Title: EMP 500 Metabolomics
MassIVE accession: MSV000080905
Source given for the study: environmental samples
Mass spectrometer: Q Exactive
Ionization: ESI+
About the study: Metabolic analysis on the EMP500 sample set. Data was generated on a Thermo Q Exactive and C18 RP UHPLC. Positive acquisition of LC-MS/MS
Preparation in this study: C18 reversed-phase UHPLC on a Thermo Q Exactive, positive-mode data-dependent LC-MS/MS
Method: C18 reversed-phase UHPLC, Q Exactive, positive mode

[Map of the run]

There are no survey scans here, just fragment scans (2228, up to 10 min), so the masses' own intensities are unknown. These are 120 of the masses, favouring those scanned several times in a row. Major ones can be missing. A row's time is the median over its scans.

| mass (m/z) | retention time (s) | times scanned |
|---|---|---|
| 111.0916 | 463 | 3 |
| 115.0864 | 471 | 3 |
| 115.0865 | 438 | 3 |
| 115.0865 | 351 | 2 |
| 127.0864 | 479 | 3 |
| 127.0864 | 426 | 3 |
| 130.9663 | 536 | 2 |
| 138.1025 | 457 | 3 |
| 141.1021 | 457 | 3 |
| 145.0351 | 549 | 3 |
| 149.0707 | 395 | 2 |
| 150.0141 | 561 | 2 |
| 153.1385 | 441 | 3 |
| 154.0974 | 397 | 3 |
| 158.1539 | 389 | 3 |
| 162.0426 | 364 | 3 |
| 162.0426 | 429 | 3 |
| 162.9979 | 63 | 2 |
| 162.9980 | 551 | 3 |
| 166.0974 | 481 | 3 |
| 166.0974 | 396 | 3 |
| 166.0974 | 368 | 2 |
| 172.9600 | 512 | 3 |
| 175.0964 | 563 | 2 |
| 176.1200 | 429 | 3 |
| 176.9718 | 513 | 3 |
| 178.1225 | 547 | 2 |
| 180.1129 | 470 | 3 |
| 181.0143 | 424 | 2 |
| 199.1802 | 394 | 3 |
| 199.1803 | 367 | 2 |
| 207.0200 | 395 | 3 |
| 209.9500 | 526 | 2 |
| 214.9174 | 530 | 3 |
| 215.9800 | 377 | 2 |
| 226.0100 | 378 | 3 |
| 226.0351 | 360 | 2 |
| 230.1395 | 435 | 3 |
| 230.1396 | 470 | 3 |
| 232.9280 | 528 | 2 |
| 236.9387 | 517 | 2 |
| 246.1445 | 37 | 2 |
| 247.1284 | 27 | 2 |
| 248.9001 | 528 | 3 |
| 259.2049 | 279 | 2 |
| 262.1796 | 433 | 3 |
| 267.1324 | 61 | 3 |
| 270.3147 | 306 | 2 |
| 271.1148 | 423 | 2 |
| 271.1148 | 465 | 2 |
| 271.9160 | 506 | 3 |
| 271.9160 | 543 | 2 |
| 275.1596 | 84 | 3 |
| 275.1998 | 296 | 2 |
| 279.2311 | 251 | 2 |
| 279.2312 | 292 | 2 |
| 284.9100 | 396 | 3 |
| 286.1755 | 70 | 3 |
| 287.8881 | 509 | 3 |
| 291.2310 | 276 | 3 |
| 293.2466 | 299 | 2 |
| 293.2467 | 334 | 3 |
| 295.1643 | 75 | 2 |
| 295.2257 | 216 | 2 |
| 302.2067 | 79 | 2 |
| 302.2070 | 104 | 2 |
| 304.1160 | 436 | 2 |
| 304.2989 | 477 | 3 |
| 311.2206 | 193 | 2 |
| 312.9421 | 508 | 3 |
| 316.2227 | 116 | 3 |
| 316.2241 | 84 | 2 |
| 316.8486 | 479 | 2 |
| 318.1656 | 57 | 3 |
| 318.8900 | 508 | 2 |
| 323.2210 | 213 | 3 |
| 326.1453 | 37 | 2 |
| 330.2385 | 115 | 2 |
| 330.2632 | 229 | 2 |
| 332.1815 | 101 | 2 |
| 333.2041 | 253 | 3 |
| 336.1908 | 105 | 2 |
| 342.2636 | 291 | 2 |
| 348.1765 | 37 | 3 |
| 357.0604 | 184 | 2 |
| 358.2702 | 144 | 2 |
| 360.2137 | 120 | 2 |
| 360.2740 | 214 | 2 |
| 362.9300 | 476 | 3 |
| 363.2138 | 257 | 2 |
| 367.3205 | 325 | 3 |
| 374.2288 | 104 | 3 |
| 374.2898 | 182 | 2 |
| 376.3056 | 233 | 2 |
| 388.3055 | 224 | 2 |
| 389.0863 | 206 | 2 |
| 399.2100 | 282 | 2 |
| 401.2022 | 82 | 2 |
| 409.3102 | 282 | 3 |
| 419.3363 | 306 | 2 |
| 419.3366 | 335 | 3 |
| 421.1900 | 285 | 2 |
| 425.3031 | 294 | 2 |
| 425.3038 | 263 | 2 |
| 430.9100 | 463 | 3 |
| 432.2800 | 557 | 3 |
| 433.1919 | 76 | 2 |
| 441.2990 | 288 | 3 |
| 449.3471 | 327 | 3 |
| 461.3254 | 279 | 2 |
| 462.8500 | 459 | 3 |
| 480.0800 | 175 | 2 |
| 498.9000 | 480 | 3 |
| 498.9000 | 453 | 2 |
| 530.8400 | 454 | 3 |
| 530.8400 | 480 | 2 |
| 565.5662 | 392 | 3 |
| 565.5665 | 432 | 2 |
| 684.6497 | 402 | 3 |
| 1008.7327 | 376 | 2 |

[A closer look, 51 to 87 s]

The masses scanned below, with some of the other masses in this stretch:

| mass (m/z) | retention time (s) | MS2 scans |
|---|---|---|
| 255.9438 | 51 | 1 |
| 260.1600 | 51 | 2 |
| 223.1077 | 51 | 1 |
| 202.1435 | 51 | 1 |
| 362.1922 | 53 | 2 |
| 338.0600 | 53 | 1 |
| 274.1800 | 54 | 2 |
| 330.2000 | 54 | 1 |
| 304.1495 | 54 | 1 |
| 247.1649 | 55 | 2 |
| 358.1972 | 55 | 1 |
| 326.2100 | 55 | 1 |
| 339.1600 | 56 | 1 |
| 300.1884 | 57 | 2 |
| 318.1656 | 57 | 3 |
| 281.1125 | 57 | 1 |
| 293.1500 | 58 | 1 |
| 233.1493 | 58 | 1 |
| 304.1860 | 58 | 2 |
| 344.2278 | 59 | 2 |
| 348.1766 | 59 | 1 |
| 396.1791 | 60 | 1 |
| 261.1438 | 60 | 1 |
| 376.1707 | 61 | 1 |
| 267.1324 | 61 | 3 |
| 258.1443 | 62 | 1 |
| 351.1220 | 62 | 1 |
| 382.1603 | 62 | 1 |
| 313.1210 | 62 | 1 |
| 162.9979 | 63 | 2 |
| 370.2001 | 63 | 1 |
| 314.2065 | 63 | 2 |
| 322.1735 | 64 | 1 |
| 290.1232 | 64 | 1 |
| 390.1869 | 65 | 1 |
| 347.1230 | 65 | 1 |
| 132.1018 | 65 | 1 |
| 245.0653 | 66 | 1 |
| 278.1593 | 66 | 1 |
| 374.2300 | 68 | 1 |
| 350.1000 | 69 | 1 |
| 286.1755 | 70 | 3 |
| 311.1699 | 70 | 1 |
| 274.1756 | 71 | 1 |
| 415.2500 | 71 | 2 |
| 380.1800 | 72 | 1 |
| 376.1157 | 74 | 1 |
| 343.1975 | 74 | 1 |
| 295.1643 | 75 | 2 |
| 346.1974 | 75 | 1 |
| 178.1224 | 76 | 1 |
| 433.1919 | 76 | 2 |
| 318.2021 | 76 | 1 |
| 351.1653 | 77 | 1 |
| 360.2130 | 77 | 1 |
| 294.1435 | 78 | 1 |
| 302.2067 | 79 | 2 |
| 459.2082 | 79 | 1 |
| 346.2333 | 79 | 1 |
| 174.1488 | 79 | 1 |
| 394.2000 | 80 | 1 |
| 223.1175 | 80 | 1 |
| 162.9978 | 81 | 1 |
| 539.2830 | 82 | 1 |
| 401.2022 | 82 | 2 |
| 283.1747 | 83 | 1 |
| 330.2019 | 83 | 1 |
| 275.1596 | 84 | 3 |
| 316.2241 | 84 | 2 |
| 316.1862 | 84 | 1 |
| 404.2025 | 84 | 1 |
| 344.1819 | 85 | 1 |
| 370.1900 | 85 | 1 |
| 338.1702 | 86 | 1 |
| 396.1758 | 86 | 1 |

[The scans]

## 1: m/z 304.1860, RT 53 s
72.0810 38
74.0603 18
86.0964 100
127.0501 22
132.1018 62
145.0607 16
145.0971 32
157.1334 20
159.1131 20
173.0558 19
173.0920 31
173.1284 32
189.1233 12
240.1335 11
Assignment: Ion C13H26N3O5+, likely [M+H]+ of C13H25N3O5; structure open.
Annotated peaks: 72.0810: C4H10N+ | 74.0603: C3H8NO+ | 86.0964: C5H12N+ | 127.0501: C5H7N2O2+ loss of C8H19NO3 | 132.1018: C6H14NO2+ loss of C7H12N2O3 | 145.0607: C5H9N2O3+ loss of C8H17NO2 | 145.0971: C6H13N2O2+ loss of C7H13NO3 | 157.1334: C8H17N2O+ loss of C5H9NO4 | 159.1131: C7H15N2O2+ loss of C6H11NO3 | 173.0558: C6H9N2O4+ loss of C7H17NO | 173.0920: C7H13N2O3+ loss of C6H13NO2 | 173.1284: C8H17N2O2+ loss of C5H9NO3 | 189.1233: C8H17N2O3+ loss of C5H9NO2 | 240.1335: C11H18N3O3+
Ranked candidates for C13H25N3O5 [M+H]+: Thr-Ala-Ile, CCC(C)C(NC(=O)C(C)NC(=O)C(N)C(C)O)C(=O)O: 0.07 | Thr-Ala-Leu, CC(C)CC(NC(=O)C(C)NC(=O)C(N)C(C)O)C(=O)O: 0.03 | something else: 0.90

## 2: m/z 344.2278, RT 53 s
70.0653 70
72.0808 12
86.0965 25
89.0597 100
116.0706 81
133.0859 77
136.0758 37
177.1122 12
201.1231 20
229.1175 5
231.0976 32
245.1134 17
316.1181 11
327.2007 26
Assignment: Composition C14H34NO8+; not identified further.
Annotated peaks: 89.0597: C4H9O2+ | 133.0859: C6H13O3+ | 177.1122: C8H17O4+ | 327.2007: C14H31O8+ loss of NH3

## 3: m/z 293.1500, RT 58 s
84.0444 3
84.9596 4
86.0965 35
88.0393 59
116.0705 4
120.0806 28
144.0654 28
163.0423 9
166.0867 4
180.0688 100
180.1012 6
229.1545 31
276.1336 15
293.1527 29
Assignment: Ion C15H21N2O4+, likely [M+H]+ of C15H20N2O4; structure open. A better scan would help confirm this.
Annotated peaks: 86.0965: C5H12N+ | 88.0393: C3H6NO2+ | 116.0705: C5H10NO2+ loss of C10H11NO2 | 120.0806: C8H10N+ loss of C7H11NO4 | 144.0654: C6H10NO3+ loss of C9H11NO | 166.0867: C9H12NO2+ loss of C6H9NO2 | 180.0688: C12H8N2+• | 180.1012: C10H14NO2+ loss of C5H7NO2 | 293.1527: C15H21N2O4+ (precursor)

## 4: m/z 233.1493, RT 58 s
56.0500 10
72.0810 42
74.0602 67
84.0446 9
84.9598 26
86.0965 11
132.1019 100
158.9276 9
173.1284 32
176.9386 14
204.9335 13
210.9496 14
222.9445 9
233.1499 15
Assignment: Ion C10H21N2O4+, likely [M+H]+ of C10H20N2O4; structure open. Class: Carboxylic acids and derivatives.
Annotated peaks: 56.0500: C3H6N+ loss of C7H15NO4 | 72.0810: C4H10N+ loss of C6H11NO4 | 74.0602: C3H8NO+ loss of C7H13NO3 | 84.0446: C4H6NO+ loss of C6H15NO3 | 86.0965: C5H12N+ loss of C5H9NO4 | 132.1019: C6H14NO2+ loss of C4H7NO2 | 173.1284: C8H17N2O2+ loss of C2H4O2 | 233.1499: C10H21N2O4+ (precursor)
Ranked candidates for C10H20N2O4 [M+H]+: COC(=O)C(NC(=O)C(N)C(C)O)C(C)C (in silico): 0.23 | something else: 0.77

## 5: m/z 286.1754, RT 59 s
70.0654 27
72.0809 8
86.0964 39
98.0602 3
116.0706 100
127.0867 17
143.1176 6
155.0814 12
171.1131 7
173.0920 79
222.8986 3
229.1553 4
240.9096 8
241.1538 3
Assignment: Composition C13H24N3O4+; not identified further. Another ion of the same compound would help confirm this.
Annotated peaks: 70.0654: C4H8N+ | 72.0809: C4H10N+ | 86.0964: C5H12N+ | 116.0706: C5H10NO2+ loss of C8H14N2O2 | 127.0867: C6H11N2O+ loss of C7H13NO3 | 143.1176: C7H15N2O+ loss of C6H9NO3 | 155.0814: C7H11N2O2+ loss of C6H13NO2 | 171.1131: C8H15N2O2+ loss of C5H9NO2 | 173.0920: C7H13N2O3+ loss of C6H11NO | 229.1553: C11H21N2O3+ loss of C2H3NO

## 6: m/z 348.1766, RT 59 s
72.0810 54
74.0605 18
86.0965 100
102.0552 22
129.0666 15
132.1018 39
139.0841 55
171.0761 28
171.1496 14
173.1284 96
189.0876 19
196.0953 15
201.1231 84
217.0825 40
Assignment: Ion C14H26N3O7+, likely [M+H]+ of C14H25N3O7; structure open.
Annotated peaks: 72.0810: C4H10N+ | 74.0605: C3H8NO+ | 86.0965: C5H12N+ | 102.0552: C4H8NO2+ | 129.0666: C5H9N2O2+ | 132.1018: C6H14NO2+ | 171.0761: C7H11N2O3+ loss of C7H15NO4 | 171.1496: C9H19N2O+ loss of C5H7NO6 | 173.1284: C8H17N2O2+ loss of C6H9NO5 | 189.0876: C7H13N2O4+ loss of C7H13NO3 | 201.1231: C9H17N2O3+ loss of C5H9NO4 | 217.0825: C8H13N2O5+ loss of C6H13NO2

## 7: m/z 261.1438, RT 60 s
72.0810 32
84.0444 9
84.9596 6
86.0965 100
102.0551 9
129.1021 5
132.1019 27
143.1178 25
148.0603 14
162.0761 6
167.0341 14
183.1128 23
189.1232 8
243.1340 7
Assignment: Ion C11H21N2O5+, likely [M+H]+ of C11H20N2O5; structure open. Class: Carboxylic acids and derivatives.
Annotated peaks: 72.0810: C4H10N+ loss of C7H11NO5 | 84.0444: C4H6NO+ loss of C7H15NO4 | 86.0965: C5H12N+ loss of C6H9NO5 | 102.0551: C4H8NO2+ loss of C7H13NO3 | 129.1021: C6H13N2O+ loss of C5H8O4 | 132.1019: C6H14NO2+ loss of C5H7NO3 | 143.1178: C7H15N2O+ loss of C4H6O4 | 148.0603: C5H10NO4+ loss of C6H11NO | 162.0761: C6H12NO4+ loss of C5H9NO | 183.1128: C9H15N2O2+ loss of C2H6O3 | 189.1232: C8H17N2O3+ loss of C3H4O2 | 243.1340: C11H19N2O4+ loss of H2O

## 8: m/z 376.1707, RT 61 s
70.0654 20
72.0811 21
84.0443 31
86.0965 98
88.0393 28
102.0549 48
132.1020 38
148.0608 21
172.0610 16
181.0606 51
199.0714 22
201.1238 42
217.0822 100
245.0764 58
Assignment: Ion C15H26N3O8+, likely [M+H]+ of C15H25N3O8; structure open. Class: Polypeptides.
Annotated peaks: 70.0654: C4H8N+ | 72.0811: C4H10N+ | 84.0443: C4H6NO+ | 86.0965: C5H12N+ | 88.0393: C3H6NO2+ | 102.0549: C4H8NO2+ | 132.1020: C6H14NO2+ | 148.0608: C5H10NO4+ | 172.0610: C7H10NO4+ | 181.0606: C8H9N2O3+ loss of C7H17NO5 | 199.0714: C8H11N2O4+ loss of C7H15NO4 | 201.1238: C9H17N2O3+ loss of C6H9NO5 | 217.0822: C8H13N2O5+ loss of C7H13NO3 | 245.0764: C9H13N2O6+ loss of C6H13NO2
Ranked candidates for C15H25N3O8 [M+H]+: Asp-Glu-Leu, CC(C)CC(NC(=O)C(CCC(=O)O)NC(=O)C(N)CC(=O)O)C(=O)O: 0.10 | Asp-Glu-Ile, CCC(C)C(NC(=O)C(CCC(=O)O)NC(=O)C(N)CC(=O)O)C(=O)O: 0.07 | Glu-Asp-Ile, CCC(C)C(NC(=O)C(CC(=O)O)NC(=O)C(N)CCC(=O)O)C(=O)O: 0.04 | something else: 0.79

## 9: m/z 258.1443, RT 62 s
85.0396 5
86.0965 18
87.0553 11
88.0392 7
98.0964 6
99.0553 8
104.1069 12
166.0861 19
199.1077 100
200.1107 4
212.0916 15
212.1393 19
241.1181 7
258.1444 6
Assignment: Ion C11H20N3O4+, likely [M+H]+ of C11H19N3O4; structure open. Class: Carboxylic acids and derivatives.
Annotated peaks: 85.0396: C3H5N2O+ loss of C8H15NO3 | 86.0965: C5H12N+ loss of C6H8N2O4 | 87.0553: C3H7N2O+ loss of C8H13NO3 | 88.0392: C3H6NO2+ loss of C8H14N2O2 | 98.0964: C6H12N+ loss of C5H8N2O4 | 99.0553: C4H7N2O+ loss of C7H13NO3 | 104.1069: C5H14NO+ loss of C6H6N2O3 | 166.0861: C9H12NO2+ loss of C2H8N2O2 | 199.1077: C9H15N2O3+ loss of C2H5NO | 212.0916: C10H14NO4+ loss of CH6N2 | 212.1393: C10H18N3O2+ loss of CH2O2 | 241.1181: C11H17N2O4+ loss of NH3 | 258.1444: C11H20N3O4+ (precursor)

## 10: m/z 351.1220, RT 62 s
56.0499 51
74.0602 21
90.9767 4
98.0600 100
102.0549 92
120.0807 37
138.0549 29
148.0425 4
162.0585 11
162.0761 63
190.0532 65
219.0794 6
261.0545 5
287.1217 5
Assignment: By mass alone: 120.0807 C8H10N+, 102.0549 C4H8NO2+, 98.0600 C5H8NO+, 74.0602 C3H8NO+, 56.0499 C3H6N+. Often a marker: 120.0807 (phenylalanine immonium); isomers are possible. Formula candidates: C13H23N2O7S+, score 0.29. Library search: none.

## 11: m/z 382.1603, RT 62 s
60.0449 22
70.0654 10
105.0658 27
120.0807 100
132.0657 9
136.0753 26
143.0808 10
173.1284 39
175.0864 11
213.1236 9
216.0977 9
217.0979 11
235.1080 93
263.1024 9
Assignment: Ion C17H24N3O7+, likely [M+H]+ of C17H23N3O7; structure open.
Annotated peaks: 60.0449: C2H6NO+ | 70.0654: C4H8N+ | 105.0658: C3H9N2O2+ | 120.0807: C8H10N+ | 132.0657: C5H10NO3+ | 136.0753: C8H10NO+ | 143.0808: C6H11N2O2+ | 173.1284: C8H17N2O2+ | 175.0864: C10H11N2O+ | 213.1236: C10H17N2O3+ loss of C7H7NO4 | 216.0977: C8H14N3O4+ loss of C9H10O3 | 217.0979: C12H13N2O2+ loss of C5H11NO5 | 235.1080: C12H15N2O3+ loss of C5H9NO4 | 263.1024: C13H15N2O4+ loss of C4H9NO3

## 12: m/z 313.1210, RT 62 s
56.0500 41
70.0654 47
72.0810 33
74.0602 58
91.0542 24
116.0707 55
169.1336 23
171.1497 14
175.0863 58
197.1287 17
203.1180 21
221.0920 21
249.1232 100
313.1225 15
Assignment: Ion C14H21N2O4S+, likely [M+H]+ of C14H20N2O4S; structure open. Class: Carboxylic acids and derivatives.
Annotated peaks: 56.0500: C3H6N+ | 70.0654: C4H8N+ | 72.0810: C4H10N+ | 74.0602: C3H8NO+ | 91.0542: C7H7+ | 116.0707: C5H10NO2+ loss of C9H11NO2S | 169.1336: C9H17N2O+ loss of C5H4O3S | 175.0863: C10H11N2O+ loss of C4H10O3S | 197.1287: C10H17N2O2+ loss of C4H4O2S | 203.1180: C12H15N2O+ loss of C2H6O3S | 221.0920: C11H13N2O3+ loss of C3H8OS | 249.1232: C13H17N2O3+ loss of CH4OS | 313.1225: C14H21N2O4S+ (precursor)
Ranked candidates for C14H20N2O4S [M+H]+: CS(=O)CCC(N)C(=O)NC(Cc1ccccc1)C(=O)O (in silico): 0.18 | something else: 0.82

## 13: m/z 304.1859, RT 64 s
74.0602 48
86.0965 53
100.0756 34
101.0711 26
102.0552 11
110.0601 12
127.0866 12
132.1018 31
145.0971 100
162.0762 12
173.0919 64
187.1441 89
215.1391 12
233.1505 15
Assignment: Ion C13H26N3O5+, likely [M+H]+ of C13H25N3O5; structure open.
Annotated peaks: 74.0602: C3H8NO+ | 86.0965: C5H12N+ | 100.0756: C5H10NO+ | 101.0711: C4H9N2O+ | 102.0552: C4H8NO2+ | 110.0601: C6H8NO+ loss of C7H18N2O4 | 127.0866: C6H11N2O+ loss of C7H15NO4 | 132.1018: C6H14NO2+ loss of C7H12N2O3 | 145.0971: C6H13N2O2+ loss of C7H13NO3 | 162.0762: C6H12NO4+ loss of C7H14N2O | 173.0919: C7H13N2O3+ loss of C6H13NO2 | 187.1441: C9H19N2O2+ loss of C4H7NO3 | 215.1391: C10H19N2O3+ loss of C3H7NO2 | 233.1505: C10H21N2O4+ loss of C3H5NO
Ranked candidates for C13H25N3O5 [M+H]+: Ala-Thr-Leu, CC(C)CC(NC(=O)C(NC(=O)C(C)N)C(C)O)C(=O)O: 0.10 | Thr-Ala-Leu, CC(C)CC(NC(=O)C(C)NC(=O)C(N)C(C)O)C(=O)O: 0.06 | Ala-Thr-Ile, CCC(C)C(NC(=O)C(NC(=O)C(C)N)C(C)O)C(=O)O: 0.04 | something else: 0.80

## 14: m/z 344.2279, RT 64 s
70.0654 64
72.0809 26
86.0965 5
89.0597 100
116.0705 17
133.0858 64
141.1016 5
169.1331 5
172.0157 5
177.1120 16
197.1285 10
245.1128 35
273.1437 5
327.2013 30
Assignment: Composition C14H34NO8+; not identified further. Class: Organooxygen compounds.
Annotated peaks: 89.0597: C4H9O2+ | 133.0858: C6H13O3+ | 177.1120: C8H17O4+ | 327.2013: C14H31O8+ loss of NH3

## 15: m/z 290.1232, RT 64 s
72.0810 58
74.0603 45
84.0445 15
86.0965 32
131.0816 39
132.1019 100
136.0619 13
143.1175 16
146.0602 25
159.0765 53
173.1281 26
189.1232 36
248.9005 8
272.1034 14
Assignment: By mass alone: 159.0765 C6H11N2O3+, 132.1019 C6H14NO2+, 131.0816 C5H11N2O2+, 86.0965 C5H12N+, 84.0445 C4H6NO+, 74.0603 C3H8NO+, 72.0810 C4H10N+. Often a marker: 86.0965 (leucine or isoleucine immonium), 84.0445 (glutamate or glutamine fragment); isomers are possible. Formula: undetermined. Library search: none.

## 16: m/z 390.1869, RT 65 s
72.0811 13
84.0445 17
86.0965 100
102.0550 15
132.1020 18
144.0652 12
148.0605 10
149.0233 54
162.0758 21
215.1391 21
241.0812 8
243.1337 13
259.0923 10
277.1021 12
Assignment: Ion C16H28N3O8+, likely [M+H]+ of C16H27N3O8; structure open.
Annotated peaks: 72.0811: C4H10N+ | 84.0445: C4H6NO+ | 86.0965: C5H12N+ | 102.0550: C4H8NO2+ | 132.1020: C6H14NO2+ | 144.0652: C6H10NO3+ | 148.0605: C5H10NO4+ | 149.0233: C8H5O3+ | 162.0758: C6H12NO4+ | 215.1391: C10H19N2O3+ loss of C6H9NO5 | 241.0812: C10H13N2O5+ loss of C6H15NO3 | 243.1337: C11H19N2O4+ loss of C5H9NO4 | 259.0923: C10H15N2O6+ loss of C6H13NO2 | 277.1021: C10H17N2O7+ loss of C6H11NO

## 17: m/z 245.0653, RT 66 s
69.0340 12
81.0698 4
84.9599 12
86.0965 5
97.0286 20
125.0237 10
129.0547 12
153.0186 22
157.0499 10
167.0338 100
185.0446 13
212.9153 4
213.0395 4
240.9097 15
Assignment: Ion C10H13O7+, likely [M+H]+ of C10H12O7; structure open.
Annotated peaks: 69.0340: C4H5O+ loss of C6H8O6 | 97.0286: C5H5O2+ loss of C5H8O5 | 125.0237: C6H5O3+ loss of C4H8O4 | 129.0547: C6H9O3+ loss of C4H4O4 | 153.0186: C7H5O4+ loss of C3H8O3 | 157.0499: C7H9O4+ loss of C3H4O3 | 167.0338: C8H7O4+ loss of C2H6O3 | 185.0446: C8H9O5+ loss of C2H4O2 | 213.0395: C9H9O6+ loss of CH4O

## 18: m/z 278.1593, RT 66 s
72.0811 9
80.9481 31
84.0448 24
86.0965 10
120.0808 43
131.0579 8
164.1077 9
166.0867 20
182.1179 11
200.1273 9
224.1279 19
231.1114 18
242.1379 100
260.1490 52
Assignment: Composition C12H24NO6+; not identified further. Another ion of the same compound would help confirm this.
Annotated peaks: 72.0811: C4H10N+ | 84.0448: C4H6NO+ loss of C8H18O5 | 86.0965: C5H12N+ loss of C7H12O6 | 120.0808: C8H10N+ | 164.1077: C10H14NO+ | 166.0867: C9H12NO2+ | 182.1179: C10H16NO2+ | 200.1273: C10H18NO3+ loss of C2H6O3 | 224.1279: C12H18NO3+ loss of 3 H2O | 242.1379: C12H20NO4+ loss of 2 H2O | 260.1490: C12H22NO5+ loss of H2O

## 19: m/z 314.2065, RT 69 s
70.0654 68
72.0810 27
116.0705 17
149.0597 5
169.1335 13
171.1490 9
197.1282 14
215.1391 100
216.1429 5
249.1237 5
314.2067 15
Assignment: Ion C15H28N3O4+, likely [M+H]+ of C15H27N3O4; structure open.
Annotated peaks: 70.0654: C4H8N+ | 72.0810: C4H10N+ | 116.0705: C5H10NO2+ loss of C10H18N2O2 | 149.0597: C9H9O2+ | 169.1335: C9H17N2O+ loss of C6H11NO3 | 171.1490: C9H19N2O+ loss of C6H9NO3 | 197.1282: C10H17N2O2+ loss of C5H11NO2 | 215.1391: C10H19N2O3+ loss of C5H9NO | 314.2067: C15H28N3O4+ (precursor)
Ranked candidates for C15H27N3O4 [M+H]+: Val-Pro-Val, CC(C)C(N)C(=O)N1CCCC1C(=O)NC(C(=O)O)C(C)C: 0.22 | Pro-Val-Val, CC(C)C(NC(=O)C(NC(=O)C1CCCN1)C(C)C)C(=O)O: 0.08 | Val-Val-Pro, CC(C)C(N)C(=O)NC(C(=O)N1CCCC1C(=O)O)C(C)C: 0.06 | something else: 0.64

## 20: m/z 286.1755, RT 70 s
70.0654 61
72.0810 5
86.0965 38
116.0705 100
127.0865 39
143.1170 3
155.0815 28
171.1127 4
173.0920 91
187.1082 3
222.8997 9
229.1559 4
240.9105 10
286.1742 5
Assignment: Level 3: related to the [M+H]+ ion of diprotin A, CCC(C)C(N)C(=O)N1CCCC1C(=O)NC(C(=O)O)C(C)CC, with -C4H8 (-56.0626 Da). Ion C13H24N3O4+, neutral C13H23N3O4. Treat the relationship as a lead only.
Annotated peaks: 70.0654: C4H8N+ | 72.0810: C4H10N+ | 86.0965: C5H12N+ | 116.0705: C5H10NO2+ loss of C8H14N2O2 | 127.0865: C6H11N2O+ loss of C7H13NO3 | 155.0815: C7H11N2O2+ loss of C6H13NO2 | 173.0920: C7H13N2O3+ loss of C6H11NO | 286.1742: C13H24N3O4+ (precursor)

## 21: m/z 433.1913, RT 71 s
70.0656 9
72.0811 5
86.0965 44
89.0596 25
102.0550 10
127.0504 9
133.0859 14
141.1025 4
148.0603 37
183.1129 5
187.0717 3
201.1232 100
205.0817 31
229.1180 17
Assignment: Ion C17H29N4O9+, likely [M+H]+ of C17H28N4O9; structure open. Class: Polypeptides.
Annotated peaks: 70.0656: C4H8N+ | 72.0811: C4H10N+ | 86.0965: C5H12N+ | 89.0596: C4H9O2+ | 102.0550: C4H8NO2+ | 127.0504: C5H7N2O2+ | 133.0859: C6H13O3+ | 141.1025: C7H13N2O+ | 148.0603: C5H10NO4+ | 183.1129: C9H15N2O2+ | 201.1232: C9H17N2O3+ | 205.0817: C7H13N2O5+ | 229.1180: C10H17N2O4+

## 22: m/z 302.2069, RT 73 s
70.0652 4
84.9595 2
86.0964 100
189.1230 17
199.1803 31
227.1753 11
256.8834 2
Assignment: Ion C14H28N3O4+, likely [M+H]+ of C14H27N3O4; structure open.
Annotated peaks: 86.0964: C5H12N+ | 189.1230: C8H17N2O3+ loss of C6H11NO | 199.1803: C11H23N2O+ loss of C3H5NO3 | 227.1753: C12H23N2O2+ loss of C2H5NO2

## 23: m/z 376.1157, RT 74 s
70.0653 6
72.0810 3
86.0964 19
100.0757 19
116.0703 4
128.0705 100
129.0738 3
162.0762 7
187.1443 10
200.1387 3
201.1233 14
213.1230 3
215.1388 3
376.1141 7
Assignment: By mass alone: 100.0757 C5H10NO+, 86.0964 C5H12N+, 70.0653 C4H8N+. Often a marker: 86.0964 (leucine or isoleucine immonium); isomers are possible. Formula candidates: C14H22N3O7S+, score 0.21. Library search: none.

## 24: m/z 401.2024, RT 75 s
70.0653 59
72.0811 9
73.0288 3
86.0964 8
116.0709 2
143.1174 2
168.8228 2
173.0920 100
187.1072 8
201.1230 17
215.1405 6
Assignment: Ion C17H29N4O7+, likely [M+H]+ of C17H28N4O7; structure open.
Annotated peaks: 70.0653: C4H8N+ | 72.0811: C4H10N+ | 86.0964: C5H12N+ | 173.0920: C7H13N2O3+ | 187.1072: C8H15N2O3+ | 201.1230: C9H17N2O3+
Ranked candidates for C17H28N4O7 [M+H]+: CC(C)CC(N)C(=O)NC(CC(=O)O)C(=O)N1CCCC1C(=O)NCC(=O)O (in silico): 0.05 | CC(C)CC(NC(=O)C(N)CC(=O)O)C(=O)N1CCCC1C(=O)NCC(=O)O (in silico): 0.04 | CCC(C)C(NC(=O)C(N)CC(=O)O)C(=O)N1CCCC1C(=O)NCC(=O)O (in silico): 0.03 | something else: 0.88

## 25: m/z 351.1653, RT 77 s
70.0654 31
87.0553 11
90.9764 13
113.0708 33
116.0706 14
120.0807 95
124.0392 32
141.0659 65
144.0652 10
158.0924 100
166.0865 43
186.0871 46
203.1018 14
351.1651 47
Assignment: [M+H]+ of C16H22N4O5; probably Asn-Ala-Phe, CC(NC(=O)C(N)CC(N)=O)C(=O)NC(Cc1ccccc1)C(=O)O or a near isomer.
Annotated peaks: 70.0654: C4H8N+ | 87.0553: C3H7N2O+ | 113.0708: C5H9N2O+ | 116.0706: C5H10NO2+ | 120.0807: C8H10N+ | 124.0392: C6H6NO2+ | 141.0659: C6H9N2O2+ | 144.0652: C6H10NO3+ | 158.0924: C6H12N3O2+ loss of C10H11NO3 | 166.0865: C9H12NO2+ loss of C7H11N3O3 | 186.0871: C7H12N3O3+ loss of C9H11NO2 | 203.1018: C8H15N2O4+ loss of C8H8N2O | 351.1651: C16H23N4O5+ (precursor)

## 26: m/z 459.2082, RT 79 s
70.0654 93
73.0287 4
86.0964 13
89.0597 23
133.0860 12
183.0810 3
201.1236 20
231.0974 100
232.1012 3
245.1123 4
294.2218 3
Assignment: Tentative composition C19H31N4O9+.
Annotated peaks: 70.0654: C4H8N+ | 86.0964: C5H12N+ | 89.0597: C4H9O2+ | 133.0860: C6H13O3+ | 201.1236: C9H17N2O3+ | 231.0974: C9H15N2O5+
Ranked candidates for C19H30N4O9 [M+H]+: CC(C)CC(N)C(=O)NC(CC(=O)O)C(=O)N1CCCC1C(=O)NC(CC(=O)O)C(=O)O (in silico): 0.07 | CCC(C)C(NC(=O)C(N)CC(=O)O)C(=O)N1CCCC1C(=O)NC(CC(=O)O)C(=O)O (in silico): 0.03 | something else: 0.90

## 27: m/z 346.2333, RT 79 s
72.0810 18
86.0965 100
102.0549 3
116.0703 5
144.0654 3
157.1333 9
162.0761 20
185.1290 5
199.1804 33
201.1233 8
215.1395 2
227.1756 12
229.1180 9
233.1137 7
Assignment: Ion C16H32N3O5+, likely [M+H]+ of C16H31N3O5; structure open.
Annotated peaks: 72.0810: C4H10N+ | 86.0965: C5H12N+ | 116.0703: C5H10NO2+ | 157.1333: C8H17N2O+ loss of C8H15NO4 | 162.0761: C6H12NO4+ loss of C10H20N2O | 185.1290: C9H17N2O2+ loss of C7H15NO3 | 199.1804: C11H23N2O+ loss of C5H9NO4 | 201.1233: C9H17N2O3+ loss of C7H15NO2 | 227.1756: C12H23N2O2+ loss of C4H9NO3 | 229.1180: C10H17N2O4+ loss of C6H15NO | 233.1137: C9H17N2O5+ loss of C7H15N

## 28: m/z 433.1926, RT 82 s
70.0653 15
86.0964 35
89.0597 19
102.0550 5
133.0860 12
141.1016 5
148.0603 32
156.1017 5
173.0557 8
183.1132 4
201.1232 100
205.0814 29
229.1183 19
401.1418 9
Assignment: Ion C17H29N4O9+, likely [M+H]+ of C17H28N4O9; structure open. Class: Polypeptides.
Annotated peaks: 70.0653: C4H8N+ | 86.0964: C5H12N+ | 89.0597: C4H9O2+ | 102.0550: C4H8NO2+ | 133.0860: C6H13O3+ | 141.1016: C7H13N2O+ | 148.0603: C5H10NO4+ | 156.1017: C8H14NO2+ | 173.0557: C6H9N2O4+ | 183.1132: C9H15N2O2+ | 201.1232: C9H17N2O3+ | 205.0814: C7H13N2O5+ | 229.1183: C10H17N2O4+

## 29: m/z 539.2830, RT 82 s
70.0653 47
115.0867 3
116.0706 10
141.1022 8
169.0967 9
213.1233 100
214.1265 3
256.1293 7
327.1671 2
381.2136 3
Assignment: By mass alone: 141.1022 C7H13N2O+, 116.0706 C5H10NO2+, 70.0653 C4H8N+. Often a marker: 70.0653 (proline immonium); isomers are possible. Formula: undetermined. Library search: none.

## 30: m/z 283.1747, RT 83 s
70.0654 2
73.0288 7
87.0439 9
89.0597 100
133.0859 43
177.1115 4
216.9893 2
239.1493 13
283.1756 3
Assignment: C12H26O7, seen as [M+H]+. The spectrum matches Hexaethylene glycol, OCCOCCOCCOCCOCCOCCO (MSI level 2). Class: Organic oxygen compounds > Organooxygen compounds.
Annotated peaks: 87.0439: C4H7O2+ | 89.0597: C4H9O2+ loss of C8H18O5 | 133.0859: C6H13O3+ loss of C6H14O4 | 177.1115: C8H17O4+ loss of C4H10O3 | 239.1493: C10H23O6+ loss of C2H4O | 283.1756: C12H27O7+ (precursor)

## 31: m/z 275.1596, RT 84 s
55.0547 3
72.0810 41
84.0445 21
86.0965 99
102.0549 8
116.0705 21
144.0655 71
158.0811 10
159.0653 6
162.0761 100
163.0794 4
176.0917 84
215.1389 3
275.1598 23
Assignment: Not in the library, but it fragments like Leucylproline (CC(C)CC(N)C(=O)N1CCCC1C(=O)O) offset by +46.0055 = +CH2O2. That gives C12H22N2O5 ([M+H]+). The scaffold is a hypothesis.
Annotated peaks: 55.0547: C4H7+ | 72.0810: C4H10N+ | 84.0445: C4H6NO+ loss of C8H17NO4 | 86.0965: C5H12N+ loss of C7H11NO5 | 116.0705: C5H10NO2+ loss of C7H13NO3 | 162.0761: C6H12NO4+ loss of C6H11NO | 176.0917: C7H14NO4+ loss of C5H9NO | 275.1598: C12H23N2O5+ (precursor)

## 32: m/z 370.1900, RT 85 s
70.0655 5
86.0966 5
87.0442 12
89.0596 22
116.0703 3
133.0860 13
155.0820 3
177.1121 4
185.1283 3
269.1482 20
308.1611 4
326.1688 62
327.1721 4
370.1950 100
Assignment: By mass alone: 133.0860 C6H13O3+, 116.0703 C5H10NO2+, 89.0596 C4H9O2+, 87.0442 C4H7O2+, 86.0966 C5H12N+, 70.0655 C4H8N+. Often a marker: 133.0860 (polyethylene glycol unit), 89.0596 (polyethylene glycol unit); isomers are possible. Formula: undetermined. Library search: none.

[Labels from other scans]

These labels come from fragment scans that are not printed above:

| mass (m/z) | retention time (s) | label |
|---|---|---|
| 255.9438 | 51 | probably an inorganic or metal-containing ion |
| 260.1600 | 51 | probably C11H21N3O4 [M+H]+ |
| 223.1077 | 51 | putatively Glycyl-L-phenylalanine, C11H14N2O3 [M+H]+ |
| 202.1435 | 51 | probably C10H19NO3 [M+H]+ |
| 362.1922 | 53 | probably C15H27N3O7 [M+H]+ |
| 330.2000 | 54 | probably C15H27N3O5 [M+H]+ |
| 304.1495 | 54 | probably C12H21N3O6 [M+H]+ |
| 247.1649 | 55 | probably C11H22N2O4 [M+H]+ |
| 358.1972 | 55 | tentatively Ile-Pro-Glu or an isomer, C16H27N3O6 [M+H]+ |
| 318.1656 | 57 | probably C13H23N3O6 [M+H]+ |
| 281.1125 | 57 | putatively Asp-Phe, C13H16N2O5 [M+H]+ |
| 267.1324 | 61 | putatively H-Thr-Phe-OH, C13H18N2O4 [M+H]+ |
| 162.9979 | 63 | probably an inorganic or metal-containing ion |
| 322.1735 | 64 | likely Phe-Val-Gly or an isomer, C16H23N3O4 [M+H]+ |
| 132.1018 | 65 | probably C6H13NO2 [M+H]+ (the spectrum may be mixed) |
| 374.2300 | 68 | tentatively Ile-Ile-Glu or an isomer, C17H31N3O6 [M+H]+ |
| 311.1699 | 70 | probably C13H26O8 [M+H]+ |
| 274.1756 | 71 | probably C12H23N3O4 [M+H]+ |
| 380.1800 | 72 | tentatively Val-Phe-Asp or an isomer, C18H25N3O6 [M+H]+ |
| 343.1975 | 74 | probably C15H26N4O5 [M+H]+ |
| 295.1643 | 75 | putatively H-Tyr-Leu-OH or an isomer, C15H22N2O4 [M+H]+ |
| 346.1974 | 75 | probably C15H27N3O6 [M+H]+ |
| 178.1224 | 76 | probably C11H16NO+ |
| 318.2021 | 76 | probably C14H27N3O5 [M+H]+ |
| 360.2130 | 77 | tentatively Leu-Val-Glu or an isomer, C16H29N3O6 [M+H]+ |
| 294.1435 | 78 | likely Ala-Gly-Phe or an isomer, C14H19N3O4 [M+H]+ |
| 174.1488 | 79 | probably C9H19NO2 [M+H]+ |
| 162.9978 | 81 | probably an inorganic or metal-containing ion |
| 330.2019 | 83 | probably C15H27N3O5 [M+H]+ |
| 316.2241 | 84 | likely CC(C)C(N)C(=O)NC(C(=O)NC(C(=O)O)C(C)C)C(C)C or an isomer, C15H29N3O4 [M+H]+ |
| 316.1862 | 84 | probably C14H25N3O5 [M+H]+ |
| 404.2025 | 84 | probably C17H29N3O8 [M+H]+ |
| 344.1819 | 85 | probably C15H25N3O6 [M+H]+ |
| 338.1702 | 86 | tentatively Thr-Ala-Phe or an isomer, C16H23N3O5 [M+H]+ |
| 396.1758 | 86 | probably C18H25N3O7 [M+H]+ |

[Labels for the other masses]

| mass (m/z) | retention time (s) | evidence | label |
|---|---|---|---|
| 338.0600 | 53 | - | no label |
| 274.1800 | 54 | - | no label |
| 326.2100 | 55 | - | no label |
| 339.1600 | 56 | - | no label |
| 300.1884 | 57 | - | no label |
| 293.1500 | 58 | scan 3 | probably C15H20N2O4 [M+H]+ |
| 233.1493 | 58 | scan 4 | probably C10H20N2O4 [M+H]+ |
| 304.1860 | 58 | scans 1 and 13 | probably C13H25N3O5 [M+H]+ |
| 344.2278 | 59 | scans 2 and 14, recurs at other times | C14H34NO8+ (perhaps background, or a peak's tail) |
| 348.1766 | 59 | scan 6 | probably C14H25N3O7 [M+H]+ |
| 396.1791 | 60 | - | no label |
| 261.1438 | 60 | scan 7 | probably C11H20N2O5 [M+H]+ |
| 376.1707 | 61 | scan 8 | probably C15H25N3O8 [M+H]+ |
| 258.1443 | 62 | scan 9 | probably C11H19N3O4 [M+H]+ |
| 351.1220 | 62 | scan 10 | no label |
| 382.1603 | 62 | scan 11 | probably C17H23N3O7 [M+H]+ |
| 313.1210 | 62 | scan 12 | probably C14H20N2O4S [M+H]+ |
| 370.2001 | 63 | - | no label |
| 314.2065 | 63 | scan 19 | probably C15H27N3O4 [M+H]+ |
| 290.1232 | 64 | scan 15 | no label |
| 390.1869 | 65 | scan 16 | probably C16H27N3O8 [M+H]+ |
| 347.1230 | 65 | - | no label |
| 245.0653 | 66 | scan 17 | probably C10H12O7 [M+H]+ |
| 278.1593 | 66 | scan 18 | probably C12H24NO6+ |
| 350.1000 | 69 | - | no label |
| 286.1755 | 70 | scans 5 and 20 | probably C13H23N3O4 [M+H]+ |
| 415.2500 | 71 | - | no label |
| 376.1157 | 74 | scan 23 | no label |
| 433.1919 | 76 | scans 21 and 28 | probably C17H28N4O9 [M+H]+ |
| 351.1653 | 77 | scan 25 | likely Asn-Ala-Phe or an isomer, C16H22N4O5 [M+H]+ |
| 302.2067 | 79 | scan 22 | probably C14H27N3O4 [M+H]+ |
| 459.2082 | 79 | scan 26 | tentatively C19H31N4O9+ |
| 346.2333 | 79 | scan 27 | probably C16H31N3O5 [M+H]+ |
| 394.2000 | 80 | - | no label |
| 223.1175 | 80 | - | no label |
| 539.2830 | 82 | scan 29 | no label |
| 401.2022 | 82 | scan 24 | probably C17H28N4O7 [M+H]+ |
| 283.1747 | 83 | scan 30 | putatively Hexaethylene glycol, C12H26O7 [M+H]+, usually a lab contaminant |
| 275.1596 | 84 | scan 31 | probably C12H22N2O5 [M+H]+ |
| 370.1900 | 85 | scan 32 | no label |